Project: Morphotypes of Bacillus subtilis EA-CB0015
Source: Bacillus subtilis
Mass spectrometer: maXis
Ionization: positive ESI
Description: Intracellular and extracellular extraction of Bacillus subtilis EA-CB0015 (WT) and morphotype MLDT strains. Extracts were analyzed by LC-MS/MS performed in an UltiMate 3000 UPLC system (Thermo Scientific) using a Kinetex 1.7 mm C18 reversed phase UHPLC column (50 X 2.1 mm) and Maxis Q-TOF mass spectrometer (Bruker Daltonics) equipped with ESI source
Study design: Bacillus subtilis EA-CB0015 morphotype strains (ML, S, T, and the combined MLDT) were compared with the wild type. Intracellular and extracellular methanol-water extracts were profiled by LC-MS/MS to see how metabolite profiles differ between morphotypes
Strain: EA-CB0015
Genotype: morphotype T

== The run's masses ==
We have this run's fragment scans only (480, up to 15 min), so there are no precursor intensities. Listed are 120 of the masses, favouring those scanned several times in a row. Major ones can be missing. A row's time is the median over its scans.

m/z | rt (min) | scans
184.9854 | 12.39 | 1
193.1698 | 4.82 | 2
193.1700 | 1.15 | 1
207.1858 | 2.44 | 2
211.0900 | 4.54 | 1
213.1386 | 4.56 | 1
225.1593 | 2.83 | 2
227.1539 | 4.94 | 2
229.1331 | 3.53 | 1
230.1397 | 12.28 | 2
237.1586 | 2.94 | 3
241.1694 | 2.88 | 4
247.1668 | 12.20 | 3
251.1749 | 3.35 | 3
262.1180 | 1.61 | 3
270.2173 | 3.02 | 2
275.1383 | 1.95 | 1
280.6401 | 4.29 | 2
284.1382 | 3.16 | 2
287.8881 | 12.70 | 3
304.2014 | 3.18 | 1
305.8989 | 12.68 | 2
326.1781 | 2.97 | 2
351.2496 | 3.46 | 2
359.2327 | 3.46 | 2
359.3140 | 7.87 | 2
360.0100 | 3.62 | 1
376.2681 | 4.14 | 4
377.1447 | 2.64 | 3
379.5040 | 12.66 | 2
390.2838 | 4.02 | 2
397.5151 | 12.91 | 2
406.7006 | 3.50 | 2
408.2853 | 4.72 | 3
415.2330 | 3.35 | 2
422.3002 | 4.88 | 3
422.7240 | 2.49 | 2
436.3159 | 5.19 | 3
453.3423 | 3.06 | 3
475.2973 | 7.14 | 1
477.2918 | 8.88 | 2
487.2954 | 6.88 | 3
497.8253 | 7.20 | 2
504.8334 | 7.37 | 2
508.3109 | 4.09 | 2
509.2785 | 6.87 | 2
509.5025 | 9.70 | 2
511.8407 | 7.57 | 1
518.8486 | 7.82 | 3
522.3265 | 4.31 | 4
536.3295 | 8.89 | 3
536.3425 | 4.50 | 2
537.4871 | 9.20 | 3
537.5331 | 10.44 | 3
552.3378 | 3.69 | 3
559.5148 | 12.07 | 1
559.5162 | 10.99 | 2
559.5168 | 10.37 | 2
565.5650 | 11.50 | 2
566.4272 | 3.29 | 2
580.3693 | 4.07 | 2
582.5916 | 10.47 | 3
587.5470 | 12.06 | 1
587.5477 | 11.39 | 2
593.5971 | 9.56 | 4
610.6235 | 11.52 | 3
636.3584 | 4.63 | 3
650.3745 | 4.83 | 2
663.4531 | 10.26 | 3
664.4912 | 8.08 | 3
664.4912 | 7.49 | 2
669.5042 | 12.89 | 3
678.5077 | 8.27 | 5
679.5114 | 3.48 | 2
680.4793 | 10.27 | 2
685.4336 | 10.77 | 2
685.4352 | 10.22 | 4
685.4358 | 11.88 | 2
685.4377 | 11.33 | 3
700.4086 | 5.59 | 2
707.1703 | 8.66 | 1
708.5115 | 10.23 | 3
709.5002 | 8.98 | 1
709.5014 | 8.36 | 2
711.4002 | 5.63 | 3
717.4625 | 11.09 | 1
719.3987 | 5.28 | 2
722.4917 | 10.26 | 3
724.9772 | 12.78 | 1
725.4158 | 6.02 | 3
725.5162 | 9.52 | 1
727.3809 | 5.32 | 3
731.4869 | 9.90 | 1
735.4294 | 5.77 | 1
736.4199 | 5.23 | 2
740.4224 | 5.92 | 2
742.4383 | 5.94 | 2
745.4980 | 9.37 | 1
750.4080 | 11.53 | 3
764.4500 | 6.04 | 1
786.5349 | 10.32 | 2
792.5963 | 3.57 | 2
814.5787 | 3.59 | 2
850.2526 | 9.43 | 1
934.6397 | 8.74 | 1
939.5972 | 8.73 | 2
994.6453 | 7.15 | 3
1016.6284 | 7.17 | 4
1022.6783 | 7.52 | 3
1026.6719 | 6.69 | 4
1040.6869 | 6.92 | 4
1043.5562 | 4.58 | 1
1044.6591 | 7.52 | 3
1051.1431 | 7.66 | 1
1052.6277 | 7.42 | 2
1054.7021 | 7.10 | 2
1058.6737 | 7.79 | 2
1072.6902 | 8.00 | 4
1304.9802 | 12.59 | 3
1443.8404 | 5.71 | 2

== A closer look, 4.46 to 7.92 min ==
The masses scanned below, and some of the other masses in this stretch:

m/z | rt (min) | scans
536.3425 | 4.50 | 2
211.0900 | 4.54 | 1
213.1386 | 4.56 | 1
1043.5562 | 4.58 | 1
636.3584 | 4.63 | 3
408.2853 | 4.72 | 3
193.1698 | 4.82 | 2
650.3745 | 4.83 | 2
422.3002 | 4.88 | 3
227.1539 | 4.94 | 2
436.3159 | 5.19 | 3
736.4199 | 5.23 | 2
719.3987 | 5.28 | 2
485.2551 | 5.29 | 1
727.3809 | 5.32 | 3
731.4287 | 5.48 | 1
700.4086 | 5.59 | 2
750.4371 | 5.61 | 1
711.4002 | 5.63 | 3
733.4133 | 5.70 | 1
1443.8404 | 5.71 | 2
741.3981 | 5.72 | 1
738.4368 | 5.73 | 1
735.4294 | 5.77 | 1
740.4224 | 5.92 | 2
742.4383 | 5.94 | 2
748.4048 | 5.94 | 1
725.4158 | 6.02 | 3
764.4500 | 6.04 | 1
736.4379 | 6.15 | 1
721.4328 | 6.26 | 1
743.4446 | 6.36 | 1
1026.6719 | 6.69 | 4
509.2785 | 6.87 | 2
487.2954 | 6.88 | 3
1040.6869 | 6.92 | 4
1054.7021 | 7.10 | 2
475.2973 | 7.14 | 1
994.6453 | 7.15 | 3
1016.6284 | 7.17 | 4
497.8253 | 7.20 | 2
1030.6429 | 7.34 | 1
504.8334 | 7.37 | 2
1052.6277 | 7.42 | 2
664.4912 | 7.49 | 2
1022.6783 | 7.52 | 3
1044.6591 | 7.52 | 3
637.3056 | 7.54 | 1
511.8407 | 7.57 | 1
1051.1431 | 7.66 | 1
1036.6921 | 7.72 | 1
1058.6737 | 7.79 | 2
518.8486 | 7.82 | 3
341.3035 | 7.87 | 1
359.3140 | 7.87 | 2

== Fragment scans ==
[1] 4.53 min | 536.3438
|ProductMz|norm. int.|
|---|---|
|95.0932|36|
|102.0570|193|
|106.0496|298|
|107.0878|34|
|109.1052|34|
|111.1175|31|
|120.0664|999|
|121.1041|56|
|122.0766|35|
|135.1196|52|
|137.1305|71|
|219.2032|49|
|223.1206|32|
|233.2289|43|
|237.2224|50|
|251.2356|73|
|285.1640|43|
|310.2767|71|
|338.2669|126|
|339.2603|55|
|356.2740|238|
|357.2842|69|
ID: The ion is C26H50NO10+. Estimated probability 0.91.
Peaks: 338.2669 = C20H36NO3+ | 310.2767 = C19H36NO2+ | 285.1640 = C22H21+ | 251.2356 = C17H31O+ | 237.2224 = C16H29O+ | 233.2289 = C17H29+ | 120.0664 = C4H10NO3+ | 106.0496 = C3H8NO3+

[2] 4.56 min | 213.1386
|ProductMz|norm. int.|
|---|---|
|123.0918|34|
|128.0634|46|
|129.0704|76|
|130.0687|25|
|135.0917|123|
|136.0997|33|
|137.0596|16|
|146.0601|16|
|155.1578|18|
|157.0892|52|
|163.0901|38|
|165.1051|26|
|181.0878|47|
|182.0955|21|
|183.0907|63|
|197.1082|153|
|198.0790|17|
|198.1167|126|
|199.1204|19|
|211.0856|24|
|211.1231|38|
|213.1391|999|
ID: C14H17N2+; most likely C14H16N2 as [M+H]+. No structure assigned. Estimated probability 0.94.
Peaks: 213.1391 = precursor | 197.1082 = C13H13N2+ | 183.0907 = C12H11N2+ | 182.0955 = C13H12N+ | 135.0917 = C8H11N2+ | 129.0704 = C10H9+ | 123.0918 = C7H11N2+
Chance of each structure for C14H16N2 [M+H]+: 2-benzyl-3,5,6-trimethylpyrazine, Cc1nc(C)c(Cc2ccccc2)nc1C (in silico): 0.21 | other: 0.79

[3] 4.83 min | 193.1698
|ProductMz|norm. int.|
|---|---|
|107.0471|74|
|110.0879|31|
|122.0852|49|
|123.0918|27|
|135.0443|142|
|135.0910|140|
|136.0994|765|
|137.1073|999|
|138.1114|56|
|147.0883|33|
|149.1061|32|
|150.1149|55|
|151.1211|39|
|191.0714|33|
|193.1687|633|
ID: C12H21N2+; most likely C12H20N2 as [M+H]+. No structure assigned. Estimated probability 0.98.
Peaks: 193.1687 = precursor | 137.1073 = C8H13N2+ | 135.0910 = C8H11N2+
Chance of each structure for C12H20N2 [M+H]+: Pyrazine, trimethyl(3-methylbutyl)-, Cc1nc(C)c(CCC(C)C)nc1C: 0.49 | 2,3,5-Trimethyl-6-(2-methylbutyl)pyrazine, CCC(C)Cc1nc(C)c(C)nc1C: 0.15 | other: 0.36

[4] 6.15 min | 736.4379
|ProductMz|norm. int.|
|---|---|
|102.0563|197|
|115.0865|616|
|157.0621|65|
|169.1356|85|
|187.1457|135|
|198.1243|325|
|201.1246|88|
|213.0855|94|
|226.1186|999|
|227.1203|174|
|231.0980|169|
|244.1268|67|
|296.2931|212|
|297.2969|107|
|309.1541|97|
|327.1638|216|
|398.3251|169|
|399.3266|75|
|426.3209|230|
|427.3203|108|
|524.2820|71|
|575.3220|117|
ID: Low-mass fragments fit 169.1356 C9H17N2O+, 115.0865 C5H11N2O+, 102.0563 C4H8NO2+. Formula: undetermined. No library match.

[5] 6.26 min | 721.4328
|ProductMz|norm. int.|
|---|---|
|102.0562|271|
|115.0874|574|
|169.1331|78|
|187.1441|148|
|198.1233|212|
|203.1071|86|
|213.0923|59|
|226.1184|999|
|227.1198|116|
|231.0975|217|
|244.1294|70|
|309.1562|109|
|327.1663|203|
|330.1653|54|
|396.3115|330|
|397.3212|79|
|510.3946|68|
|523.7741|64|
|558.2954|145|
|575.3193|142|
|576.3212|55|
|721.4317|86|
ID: Low-mass fragments fit 115.0874 C5H11N2O+, 102.0562 C4H8NO2+. Formula: undetermined. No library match.

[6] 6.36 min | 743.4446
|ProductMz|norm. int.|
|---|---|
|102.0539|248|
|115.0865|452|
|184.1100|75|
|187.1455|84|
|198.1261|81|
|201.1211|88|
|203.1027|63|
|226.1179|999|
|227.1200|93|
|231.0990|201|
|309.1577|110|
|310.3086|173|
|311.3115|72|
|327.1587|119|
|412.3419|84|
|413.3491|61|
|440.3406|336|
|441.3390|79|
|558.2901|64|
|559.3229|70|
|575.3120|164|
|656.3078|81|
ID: Low-mass fragments fit 115.0865 C5H11N2O+, 102.0539 C4H8NO2+. Formula: undetermined. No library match.

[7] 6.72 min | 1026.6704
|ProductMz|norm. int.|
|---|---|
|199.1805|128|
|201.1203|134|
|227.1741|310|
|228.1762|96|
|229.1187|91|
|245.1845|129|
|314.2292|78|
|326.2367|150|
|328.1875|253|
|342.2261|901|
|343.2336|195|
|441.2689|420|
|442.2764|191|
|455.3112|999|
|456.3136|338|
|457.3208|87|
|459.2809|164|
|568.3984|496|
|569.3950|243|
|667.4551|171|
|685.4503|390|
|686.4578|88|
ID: Tentatively CC(C)CCCCCCCC(O)CC(=O)NC(CCC(=O)O)C(=O)NC(CC(C)C)C(=O)NC(CC(C)C)C(=O)NC(C(=O)NC(CC(=O)O)C(=O)NC(CC(C)C)C(=O)NC(CC(C)C)C(=O)O)C(C)C or a related isomer (C51H91N7O14, [M+H]+). Estimated probability 0.51. Class: Carboxylic acids and derivatives.
Peaks: 326.2367 = C19H28N5+ | 314.2292 = C13H28N7O2+ | 199.1805 = C11H23N2O+
Chance of each structure for C51H91N7O14 [M+H]+: CC(C)CCCCCCCC(O)CC(=O)NC(CCC(=O)O)C(=O)NC(CC(C)C)C(=O)NC(CC(C)C)C(=O)NC(C(=O)NC(CC(=O)O)C(=O)NC(CC(C)C)C(=O)NC(CC(C)C)C(=O)O)C(C)C: 0.31 | other: 0.69

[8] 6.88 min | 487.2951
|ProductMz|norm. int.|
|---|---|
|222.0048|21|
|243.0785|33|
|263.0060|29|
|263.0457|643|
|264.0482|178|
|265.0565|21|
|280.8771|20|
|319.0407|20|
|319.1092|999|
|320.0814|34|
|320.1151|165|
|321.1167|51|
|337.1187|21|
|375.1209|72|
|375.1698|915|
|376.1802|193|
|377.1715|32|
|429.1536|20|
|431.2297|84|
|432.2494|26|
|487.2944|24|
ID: [M+H]+ of C29H43O4P; best candidate, uncertain: CC(C)(C)c1cc2c(c(C(C)(C)C)c1)OP(=O)(O)Oc1c(cc(C(C)(C)C)cc1C(C)(C)C)C2. Estimated probability 0.57.
Peaks: 487.2944 = precursor | 375.1698 = C21H28O4P+ | 319.1092 = C17H20O4P+ | 263.0457 = C13H12O4P+
Chance of each structure for C29H43O4P [M+H]+: CC(C)(C)c1cc2c(c(C(C)(C)C)c1)OP(=O)(O)Oc1c(cc(C(C)(C)C)cc1C(C)(C)C)C2: 0.57 | other: 0.43

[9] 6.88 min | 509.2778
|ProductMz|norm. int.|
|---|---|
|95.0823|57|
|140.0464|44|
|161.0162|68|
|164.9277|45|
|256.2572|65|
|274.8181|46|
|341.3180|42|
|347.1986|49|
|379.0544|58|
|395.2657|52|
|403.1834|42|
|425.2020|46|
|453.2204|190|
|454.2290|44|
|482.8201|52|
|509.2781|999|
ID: Elutes with scan 8, and together they fit one molecule, C29H43O4P, as [M+H]+ there and [M+Na]+ here. So this ion is probably C29H43NaO4P+.

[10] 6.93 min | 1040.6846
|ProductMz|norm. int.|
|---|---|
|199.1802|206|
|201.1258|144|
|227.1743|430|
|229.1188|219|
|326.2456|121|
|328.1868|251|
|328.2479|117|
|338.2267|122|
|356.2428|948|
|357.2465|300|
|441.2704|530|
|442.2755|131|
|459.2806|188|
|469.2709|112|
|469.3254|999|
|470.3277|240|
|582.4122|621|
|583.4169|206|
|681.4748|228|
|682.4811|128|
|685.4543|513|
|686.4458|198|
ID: Tentatively CC(C)CCCCCCCCC(O)CC(=O)NC(CCC(=O)O)C(=O)NC(CC(C)C)C(=O)NC(CC(C)C)C(=O)NC(C(=O)NC(CC(=O)O)C(=O)NC(CC(C)C)C(=O)NC(CC(C)C)C(=O)O)C(C)C or a related isomer (C52H93N7O14, [M+H]+). Estimated probability 0.51. Class: Carboxylic acids and derivatives.
Peaks: 326.2456 = C17H32N3O3+ | 199.1802 = C11H23N2O+
Chance of each structure for C52H93N7O14 [M+H]+: CC(C)CCCCCCCCC(O)CC(=O)NC(CCC(=O)O)C(=O)NC(CC(C)C)C(=O)NC(CC(C)C)C(=O)NC(C(=O)NC(CC(=O)O)C(=O)NC(CC(C)C)C(=O)NC(CC(C)C)C(=O)O)C(C)C: 0.10 | Gageostatin A, CCC(C)CCCCCCCC(O)CC(=O)NC(CCC(=O)O)C(=O)NC(CC(C)C)C(=O)NC(CC(C)C)C(=O)NC(C(=O)NC(CC(=O)O)C(=O)NC(CC(C)C)C(=O)NC(CC(C)C)C(=O)O)C(C)C: 0.08 | CCCCCCCCCCCC(O)CC(=O)NC(CCC(=O)O)C(=O)NC(CC(C)C)C(=O)NC(CC(C)C)C(=O)NC(C(=O)NC(CC(=O)O)C(=O)NC(CC(C)C)C(=O)NC(CC(C)C)C(=O)O)C(C)C: 0.07 | other: 0.75

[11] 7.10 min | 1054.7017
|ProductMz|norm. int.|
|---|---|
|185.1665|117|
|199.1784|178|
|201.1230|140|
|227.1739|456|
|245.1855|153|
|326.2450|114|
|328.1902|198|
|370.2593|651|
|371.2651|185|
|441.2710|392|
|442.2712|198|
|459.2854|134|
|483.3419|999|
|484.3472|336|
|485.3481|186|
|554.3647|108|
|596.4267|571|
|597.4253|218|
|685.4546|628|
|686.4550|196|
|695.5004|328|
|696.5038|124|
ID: C53H96N7O14+; most likely C53H95N7O14 as [M+H]+. No structure assigned. Estimated probability 0.97.
Peaks: 326.2450 = C17H32N3O3+ | 245.1855 = C12H25N2O3+ | 201.1230 = C9H17N2O3+ | 185.1665 = C10H21N2O+
Chance of each structure for C53H95N7O14 [M+H]+: Gageostatin B, CCC(C)CC(C)CCCCCC(O)CC(=O)NC(CCC(=O)O)C(=O)NC(CC(C)C)C(=O)NC(CC(C)C)C(=O)NC(C(=O)NC(CC(=O)O)C(=O)NC(CC(C)C)C(=O)NC(CC(C)C)C(=O)O)C(C)C: 0.10 | CCC(C)CCCCCCCCC(O)CC(=O)NC(CCC(=O)O)C(=O)NC(CC(C)C)C(=O)NC(CC(C)C)C(=O)NC(C(=O)NC(CC(=O)O)C(=O)NC(CC(C)C)C(=O)NC(CC(C)C)C(=O)O)C(C)C: 0.09 | CC(C)CCCCCCCCCC(O)CC(=O)NC(CCC(=O)O)C(=O)NC(CC(C)C)C(=O)NC(CC(C)C)C(=O)NC(C(=O)NC(CC(=O)O)C(=O)NC(CC(C)C)C(=O)NC(CC(C)C)C(=O)O)C(C)C: 0.08 | other: 0.73

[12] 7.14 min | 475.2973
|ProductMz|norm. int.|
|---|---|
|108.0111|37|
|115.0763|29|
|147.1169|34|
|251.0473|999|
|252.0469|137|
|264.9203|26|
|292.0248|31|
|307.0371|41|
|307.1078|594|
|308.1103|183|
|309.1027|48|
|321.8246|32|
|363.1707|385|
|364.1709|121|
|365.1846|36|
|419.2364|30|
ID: C28H44O4P+; most likely C28H43O4P as [M+H]+. No structure assigned. Estimated probability 0.89.
Peaks: 363.1707 = C20H28O4P+ | 307.1078 = C16H20O4P+ | 251.0473 = C12H12O4P+

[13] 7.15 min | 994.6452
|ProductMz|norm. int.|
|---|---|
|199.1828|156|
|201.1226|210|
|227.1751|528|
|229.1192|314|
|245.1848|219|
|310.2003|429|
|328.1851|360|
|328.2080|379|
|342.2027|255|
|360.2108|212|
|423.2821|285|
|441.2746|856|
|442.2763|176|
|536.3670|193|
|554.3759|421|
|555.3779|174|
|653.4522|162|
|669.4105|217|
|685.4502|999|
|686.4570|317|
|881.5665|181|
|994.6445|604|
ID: Tentatively Lipopeptide NO, CC(C)CCCCCCC1CC(=O)NC(CCC(=O)O)C(=O)NC(CC(C)C)C(=O)NC(CC(C)C)C(=O)NC(C(C)C)C(=O)NC(CC(=O)O)C(=O)NC(CC(C)C)C(=O)NC(CC(C)C)C(=O)O1 or a related isomer (C50H87N7O13, [M+H]+). Estimated probability 0.52. Class: Peptidomimetics.
Peaks: 994.6445 = precursor | 227.1751 = C12H23N2O2+ | 199.1828 = C11H23N2O+
Chance of each structure for C50H87N7O13 [M+H]+: Lipopeptide NO, CC(C)CCCCCCC1CC(=O)NC(CCC(=O)O)C(=O)NC(CC(C)C)C(=O)NC(CC(C)C)C(=O)NC(C(C)C)C(=O)NC(CC(=O)O)C(=O)NC(CC(C)C)C(=O)NC(CC(C)C)C(=O)O1: 0.07 | CCCCCCCCCC1CC(=O)NC(CCC(=O)O)C(=O)NC(CC(C)C)C(=O)NC(CC(C)C)C(=O)NC(C(C)C)C(=O)NC(CC(=O)O)C(=O)NC(CC(C)C)C(=O)NC(CC(C)C)C(=O)O1: 0.03 | other: 0.90

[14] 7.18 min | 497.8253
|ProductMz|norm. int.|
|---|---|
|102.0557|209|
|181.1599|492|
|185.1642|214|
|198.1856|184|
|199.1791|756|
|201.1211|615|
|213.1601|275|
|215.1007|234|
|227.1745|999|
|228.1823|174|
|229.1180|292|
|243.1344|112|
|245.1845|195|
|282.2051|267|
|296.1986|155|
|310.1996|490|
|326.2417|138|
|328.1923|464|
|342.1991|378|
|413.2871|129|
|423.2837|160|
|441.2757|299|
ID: Low-mass fragments fit 102.0557 C4H8NO2+. Formula: undetermined. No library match.

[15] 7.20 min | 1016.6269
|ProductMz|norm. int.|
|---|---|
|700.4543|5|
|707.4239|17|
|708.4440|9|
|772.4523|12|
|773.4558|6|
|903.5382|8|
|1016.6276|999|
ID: Appears at about the same time as scan 13, and the two masses fit one molecule, C50H87N7O13, as [M+H]+ there and [M+Na]+ here. Tentatively Lipopeptide NO, CC(C)CCCCCCC1CC(=O)NC(CCC(=O)O)C(=O)NC(CC(C)C)C(=O)NC(CC(C)C)C(=O)NC(C(C)C)C(=O)NC(CC(=O)O)C(=O)NC(CC(C)C)C(=O)NC(CC(C)C)C(=O)O1 or a related isomer (C50H87N7O13, [M+Na]+). Estimated probability 0.52. Class: Peptidomimetics. This ion alone may not settle the call.

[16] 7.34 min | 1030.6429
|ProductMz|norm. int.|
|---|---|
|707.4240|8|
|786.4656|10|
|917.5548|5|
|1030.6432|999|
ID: Tentatively Surfactin A, CC(C)CCCCCCCC1CC(=O)NC(CCC(=O)O)C(=O)NC(CC(C)C)C(=O)NC(CC(C)C)C(=O)NC(C(C)C)C(=O)NC(CC(=O)O)C(=O)NC(CC(C)C)C(=O)NC(CC(C)C)C(=O)O1 or a related isomer (C51H89N7O13, [M+Na]+). A better scan would help confirm this. Estimated probability 0.70.
Chance of each structure for C51H89N7O13 [M+Na]+: Surfactin A, CC(C)CCCCCCCC1CC(=O)NC(CCC(=O)O)C(=O)NC(CC(C)C)C(=O)NC(CC(C)C)C(=O)NC(C(C)C)C(=O)NC(CC(=O)O)C(=O)NC(CC(C)C)C(=O)NC(CC(C)C)C(=O)O1: 0.26 | CCC(C)CCCCCCC1CC(=O)NC(CCC(=O)O)C(=O)NC(CC(C)C)C(=O)NC(CC(C)C)C(=O)NC(C(C)C)C(=O)NC(CC(=O)O)C(=O)NC(CC(C)C)C(=O)NC(CC(C)C)C(=O)O1: 0.03 | other: 0.71

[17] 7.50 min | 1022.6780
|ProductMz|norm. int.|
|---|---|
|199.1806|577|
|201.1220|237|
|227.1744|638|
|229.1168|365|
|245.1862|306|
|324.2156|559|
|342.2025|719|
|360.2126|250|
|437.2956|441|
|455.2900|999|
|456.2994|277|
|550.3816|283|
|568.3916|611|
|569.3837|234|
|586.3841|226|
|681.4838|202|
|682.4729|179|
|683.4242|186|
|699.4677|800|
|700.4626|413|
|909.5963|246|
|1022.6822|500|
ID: Tentatively [Leu4]Surfactin, CC(C)CCCCCCCC1CC(=O)NC(CCC(=O)O)C(=O)NC(CC(C)C)C(=O)NC(CC(C)C)C(=O)NC(CC(C)C)C(=O)NC(CC(=O)O)C(=O)NC(CC(C)C)C(=O)NC(CC(C)C)C(=O)O1 or a related isomer (C52H91N7O13, [M+H]+). Estimated probability 0.52. Class: Peptidomimetics.
Peaks: 1022.6822 = precursor | 245.1862 = C12H25N2O3+ | 229.1168 = C5H17N4O6+ | 199.1806 = C11H23N2O+

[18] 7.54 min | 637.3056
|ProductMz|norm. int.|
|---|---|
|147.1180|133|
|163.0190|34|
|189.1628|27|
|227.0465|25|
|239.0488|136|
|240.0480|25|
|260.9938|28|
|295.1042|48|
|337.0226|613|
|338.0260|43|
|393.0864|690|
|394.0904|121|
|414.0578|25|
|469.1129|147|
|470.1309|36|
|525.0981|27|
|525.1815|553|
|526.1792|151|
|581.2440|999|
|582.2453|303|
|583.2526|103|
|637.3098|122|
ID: Ion formula probably C33H51O8P2+. Estimated probability 0.58.
Peaks: 637.3098 = precursor | 581.2440 = C29H43O8P2+ | 525.1815 = C25H35O8P2+ | 393.0864 = C15H23O8P2+ | 147.1180 = C11H15+
Chance of each structure for C33H50O8P2 [M+H]+: CC(C)(C)c1ccc(OP2(=O)OCC3(CO2)COP(=O)(Oc2ccc(C(C)(C)C)cc2C(C)(C)C)OC3)c(C(C)(C)C)c1: 0.47 | other: 0.53

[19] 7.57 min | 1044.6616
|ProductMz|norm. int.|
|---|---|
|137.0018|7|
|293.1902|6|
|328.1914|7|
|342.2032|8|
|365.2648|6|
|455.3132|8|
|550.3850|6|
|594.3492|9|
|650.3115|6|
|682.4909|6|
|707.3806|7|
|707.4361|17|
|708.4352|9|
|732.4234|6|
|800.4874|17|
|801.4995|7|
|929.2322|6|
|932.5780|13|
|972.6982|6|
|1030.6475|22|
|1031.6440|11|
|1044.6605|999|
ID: Elutes with scan 17, and together they fit one molecule, C52H91N7O13, as [M+H]+ there and [M+Na]+ here. Without that clue: Tentatively Surfactin B, CC(C)CCCCCCCCC1CC(=O)NC(CCC(=O)O)C(=O)NC(CC(C)C)C(=O)NC(CC(C)C)C(=O)NC(C(C)C)C(=O)NC(CC(=O)O)C(=O)NC(CC(C)C)C(=O)NC(CC(C)C)C(=O)O1 or a related isomer (C52H91N7O13, [M+Na]+). Estimated probability 0.53. Class: Peptidomimetics. A better scan would help confirm this.
Peaks: 1044.6605 = precursor | 1030.6475 = C51H89N7NaO13+

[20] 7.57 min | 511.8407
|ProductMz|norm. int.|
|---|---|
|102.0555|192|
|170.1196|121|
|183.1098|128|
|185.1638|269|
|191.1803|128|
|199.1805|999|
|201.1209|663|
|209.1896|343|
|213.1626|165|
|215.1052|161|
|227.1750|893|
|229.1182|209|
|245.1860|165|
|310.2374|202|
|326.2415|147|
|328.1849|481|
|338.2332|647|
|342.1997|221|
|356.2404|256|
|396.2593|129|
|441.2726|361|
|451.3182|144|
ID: Low-mass fragments fit 102.0555 C4H8NO2+. Formula: undetermined. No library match.

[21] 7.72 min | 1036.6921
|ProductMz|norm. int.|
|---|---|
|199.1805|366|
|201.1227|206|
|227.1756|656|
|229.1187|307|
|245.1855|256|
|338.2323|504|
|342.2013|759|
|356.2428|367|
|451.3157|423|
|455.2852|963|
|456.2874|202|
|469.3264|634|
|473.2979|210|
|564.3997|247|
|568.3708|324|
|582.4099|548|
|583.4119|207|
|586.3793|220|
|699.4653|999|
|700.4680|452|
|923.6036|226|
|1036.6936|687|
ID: C53H94N7O13+; most likely C53H93N7O13 as [M+H]+. No structure assigned. Estimated probability 0.91. Class: Peptidomimetics.
Peaks: 1036.6936 = precursor | 245.1855 = C12H25N2O3+ | 227.1756 = C12H23N2O2+ | 199.1805 = C11H23N2O+

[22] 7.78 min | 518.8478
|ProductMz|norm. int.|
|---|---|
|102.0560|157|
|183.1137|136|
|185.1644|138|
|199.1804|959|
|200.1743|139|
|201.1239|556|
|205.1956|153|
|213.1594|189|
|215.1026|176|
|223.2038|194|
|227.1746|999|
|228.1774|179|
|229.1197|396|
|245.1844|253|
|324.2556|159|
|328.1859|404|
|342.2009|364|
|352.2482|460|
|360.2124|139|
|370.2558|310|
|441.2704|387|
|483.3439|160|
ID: Low-mass fragments fit 102.0560 C4H8NO2+. Formula: undetermined. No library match.

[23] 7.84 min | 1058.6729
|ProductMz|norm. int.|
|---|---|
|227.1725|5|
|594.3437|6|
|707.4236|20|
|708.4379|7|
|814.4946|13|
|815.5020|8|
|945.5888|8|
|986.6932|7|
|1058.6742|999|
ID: Appears at about the same time as scan 21, and together they fit one molecule, C53H93N7O13, as [M+H]+ there and [M+Na]+ here. Tentatively CCCCCCCCCCCCCC1CC(=O)NC(CCC(=O)O)C(=O)NC(C(C)C)C(=O)NC(CC(C)C)C(=O)NC(C(C)C)C(=O)NC(CC(=O)O)C(=O)NC(CC(C)C)C(=O)NC(CC(C)C)C(=O)O1 or a related isomer (C53H93N7O13, [M+Na]+). Estimated probability 0.50. Class: Peptidomimetics.
Peaks: 1058.6742 = precursor | 227.1725 = C10H24N2NaO2+

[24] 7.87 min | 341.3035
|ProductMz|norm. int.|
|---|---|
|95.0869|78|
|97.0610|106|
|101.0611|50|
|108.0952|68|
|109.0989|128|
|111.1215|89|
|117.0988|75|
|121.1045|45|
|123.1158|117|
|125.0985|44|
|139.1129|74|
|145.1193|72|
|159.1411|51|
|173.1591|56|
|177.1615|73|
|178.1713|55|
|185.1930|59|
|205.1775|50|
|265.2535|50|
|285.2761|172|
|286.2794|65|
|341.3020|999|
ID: Low-mass fragments fit 101.0611 C5H9O2+, 95.0869 C7H11+. Formula: undetermined. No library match.

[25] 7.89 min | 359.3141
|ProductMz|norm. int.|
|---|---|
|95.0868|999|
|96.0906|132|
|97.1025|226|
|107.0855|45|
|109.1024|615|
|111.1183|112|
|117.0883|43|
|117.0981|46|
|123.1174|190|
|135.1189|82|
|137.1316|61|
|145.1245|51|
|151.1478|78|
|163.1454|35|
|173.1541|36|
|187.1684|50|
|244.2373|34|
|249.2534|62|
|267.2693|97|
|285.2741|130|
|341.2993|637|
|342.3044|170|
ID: Probably MG 18:0, C21H42O4, as [M+H]+. Estimated probability 0.72.
Peaks: 267.2693 = C18H35O+ | 187.1684 = C11H23O2+ | 151.1478 = C11H19+ | 137.1316 = C10H17+ | 123.1174 = C9H15+ | 111.1183 = C8H15+ | 109.1024 = C8H13+ | 107.0855 = C8H11+ | 97.1025 = C7H13+ | 95.0868 = C7H11+

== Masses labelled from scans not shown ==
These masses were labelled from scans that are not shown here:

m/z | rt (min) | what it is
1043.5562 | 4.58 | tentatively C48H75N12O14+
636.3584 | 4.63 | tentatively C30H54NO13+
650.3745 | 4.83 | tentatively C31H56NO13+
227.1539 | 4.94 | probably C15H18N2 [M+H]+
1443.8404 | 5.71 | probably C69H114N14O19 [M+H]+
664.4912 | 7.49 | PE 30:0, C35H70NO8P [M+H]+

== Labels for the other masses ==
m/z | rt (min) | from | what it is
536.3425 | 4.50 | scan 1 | C26H50NO10+
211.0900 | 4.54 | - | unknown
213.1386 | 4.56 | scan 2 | probably C14H16N2 [M+H]+
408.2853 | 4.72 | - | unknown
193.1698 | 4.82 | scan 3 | probably C12H20N2 [M+H]+
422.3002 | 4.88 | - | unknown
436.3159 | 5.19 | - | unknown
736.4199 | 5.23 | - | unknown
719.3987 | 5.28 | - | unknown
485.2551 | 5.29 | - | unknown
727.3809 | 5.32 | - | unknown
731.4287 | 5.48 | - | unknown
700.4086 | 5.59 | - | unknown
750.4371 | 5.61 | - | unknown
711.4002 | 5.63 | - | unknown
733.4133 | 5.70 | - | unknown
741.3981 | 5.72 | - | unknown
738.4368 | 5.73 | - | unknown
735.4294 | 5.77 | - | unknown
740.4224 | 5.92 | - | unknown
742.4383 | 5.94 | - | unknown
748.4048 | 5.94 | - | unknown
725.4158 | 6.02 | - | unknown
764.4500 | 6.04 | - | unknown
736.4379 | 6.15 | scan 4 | unknown
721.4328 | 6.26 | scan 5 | unknown
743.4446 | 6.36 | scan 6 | unknown
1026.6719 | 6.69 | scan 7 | tentatively CC(C)CCCCCCCC(O)CC(=O)NC(CCC(=O)O)C(=O)NC(CC(C)C)C(=O)NC(CC(C)C)C(=O)NC(C(=O)NC(CC(=O)O)C(=O)NC(CC(C)C)C(=O)NC(CC(C)C)C(=O)O)C(C)C or an isomer, C51H91N7O14 [M+H]+
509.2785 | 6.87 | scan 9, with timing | probably [M+Na]+ of the molecule that gives 487.2954 (C29H43O4P), usually a lab contaminant
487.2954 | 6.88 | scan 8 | tentatively CC(C)(C)c1cc2c(c(C(C)(C)C)c1)OP(=O)(O)Oc1c(cc(C(C)(C)C)cc1C(C)(C)C)C2, C29H43O4P [M+H]+, usually a lab contaminant
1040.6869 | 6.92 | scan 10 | tentatively CC(C)CCCCCCCCC(O)CC(=O)NC(CCC(=O)O)C(=O)NC(CC(C)C)C(=O)NC(CC(C)C)C(=O)NC(C(=O)NC(CC(=O)O)C(=O)NC(CC(C)C)C(=O)NC(CC(C)C)C(=O)O)C(C)C or an isomer, C52H93N7O14 [M+H]+
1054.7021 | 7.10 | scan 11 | probably C53H95N7O14 [M+H]+
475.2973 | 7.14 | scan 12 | probably C28H43O4P [M+H]+
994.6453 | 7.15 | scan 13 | tentatively Lipopeptide NO or an isomer, C50H87N7O13 [M+H]+
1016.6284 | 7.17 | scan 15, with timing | probably [M+Na]+ of the molecule that gives 994.6453 (tentatively Lipopeptide NO or an isomer)
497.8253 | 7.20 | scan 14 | unknown
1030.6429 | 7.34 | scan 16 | tentatively Surfactin A or an isomer, C51H89N7O13 [M+Na]+
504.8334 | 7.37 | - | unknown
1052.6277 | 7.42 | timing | probably [M+2Na-H]+ of the molecule that gives 1030.6429 (tentatively Surfactin A or an isomer)
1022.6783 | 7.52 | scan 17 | tentatively [Leu4]Surfactin or an isomer, C52H91N7O13 [M+H]+
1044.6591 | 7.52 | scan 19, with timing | tentatively Surfactin B or an isomer, C52H91N7O13 [M+Na]+, though it may just be [M+Na]+ of the molecule that gives 1022.6783 (tentatively [Leu4]Surfactin or an isomer)
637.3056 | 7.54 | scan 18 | tentatively C33H51O8P2+
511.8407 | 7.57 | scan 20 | unknown
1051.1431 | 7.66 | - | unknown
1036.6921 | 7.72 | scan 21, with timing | probably [M+H]+ of the molecule that gives 1058.6737 (C53H93N7O13)
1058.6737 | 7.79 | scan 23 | tentatively CCCCCCCCCCCCCC1CC(=O)NC(CCC(=O)O)C(=O)NC(C(C)C)C(=O)NC(CC(C)C)C(=O)NC(C(C)C)C(=O)NC(CC(=O)O)C(=O)NC(CC(C)C)C(=O)NC(CC(C)C)C(=O)O1 or an isomer, C53H93N7O13 [M+Na]+
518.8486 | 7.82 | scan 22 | unknown
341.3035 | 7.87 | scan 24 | unknown
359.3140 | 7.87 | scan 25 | likely MG 18:0, C21H42O4 [M+H]+

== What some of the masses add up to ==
- At 6.88 min, 2 masses probably come from one molecule, tentatively CC(C)(C)c1cc2c(c(C(C)(C)C)c1)OP(=O)(O)Oc1c(cc(C(C)(C)C)cc1C(C)(C)C)C2 (C29H43O4P), usually a lab contaminant: 487.2954 [M+H]+ and 509.2785 [M+Na]+.
- At 7.15 min, 2 masses probably come from one molecule, tentatively Lipopeptide NO or an isomer (C50H87N7O13): 994.6453 [M+H]+ and 1016.6284 [M+Na]+.
- At 7.34 min, 2 masses probably come from one molecule, tentatively Surfactin A or an isomer (C51H89N7O13): 1030.6429 [M+Na]+ and 1052.6277 [M+2Na-H]+.
- At 7.79 min, 2 masses probably come from one molecule, tentatively CCCCCCCCCCCCCC1CC(=O)NC(CCC(=O)O)C(=O)NC(C(C)C)C(=O)NC(CC(C)C)C(=O)NC(C(C)C)C(=O)NC(CC(=O)O)C(=O)NC(CC(C)C)C(=O)NC(CC(C)C)C(=O)O1 or an isomer (C53H93N7O13): 1058.6737 [M+Na]+ and 1036.6921 [M+H]+.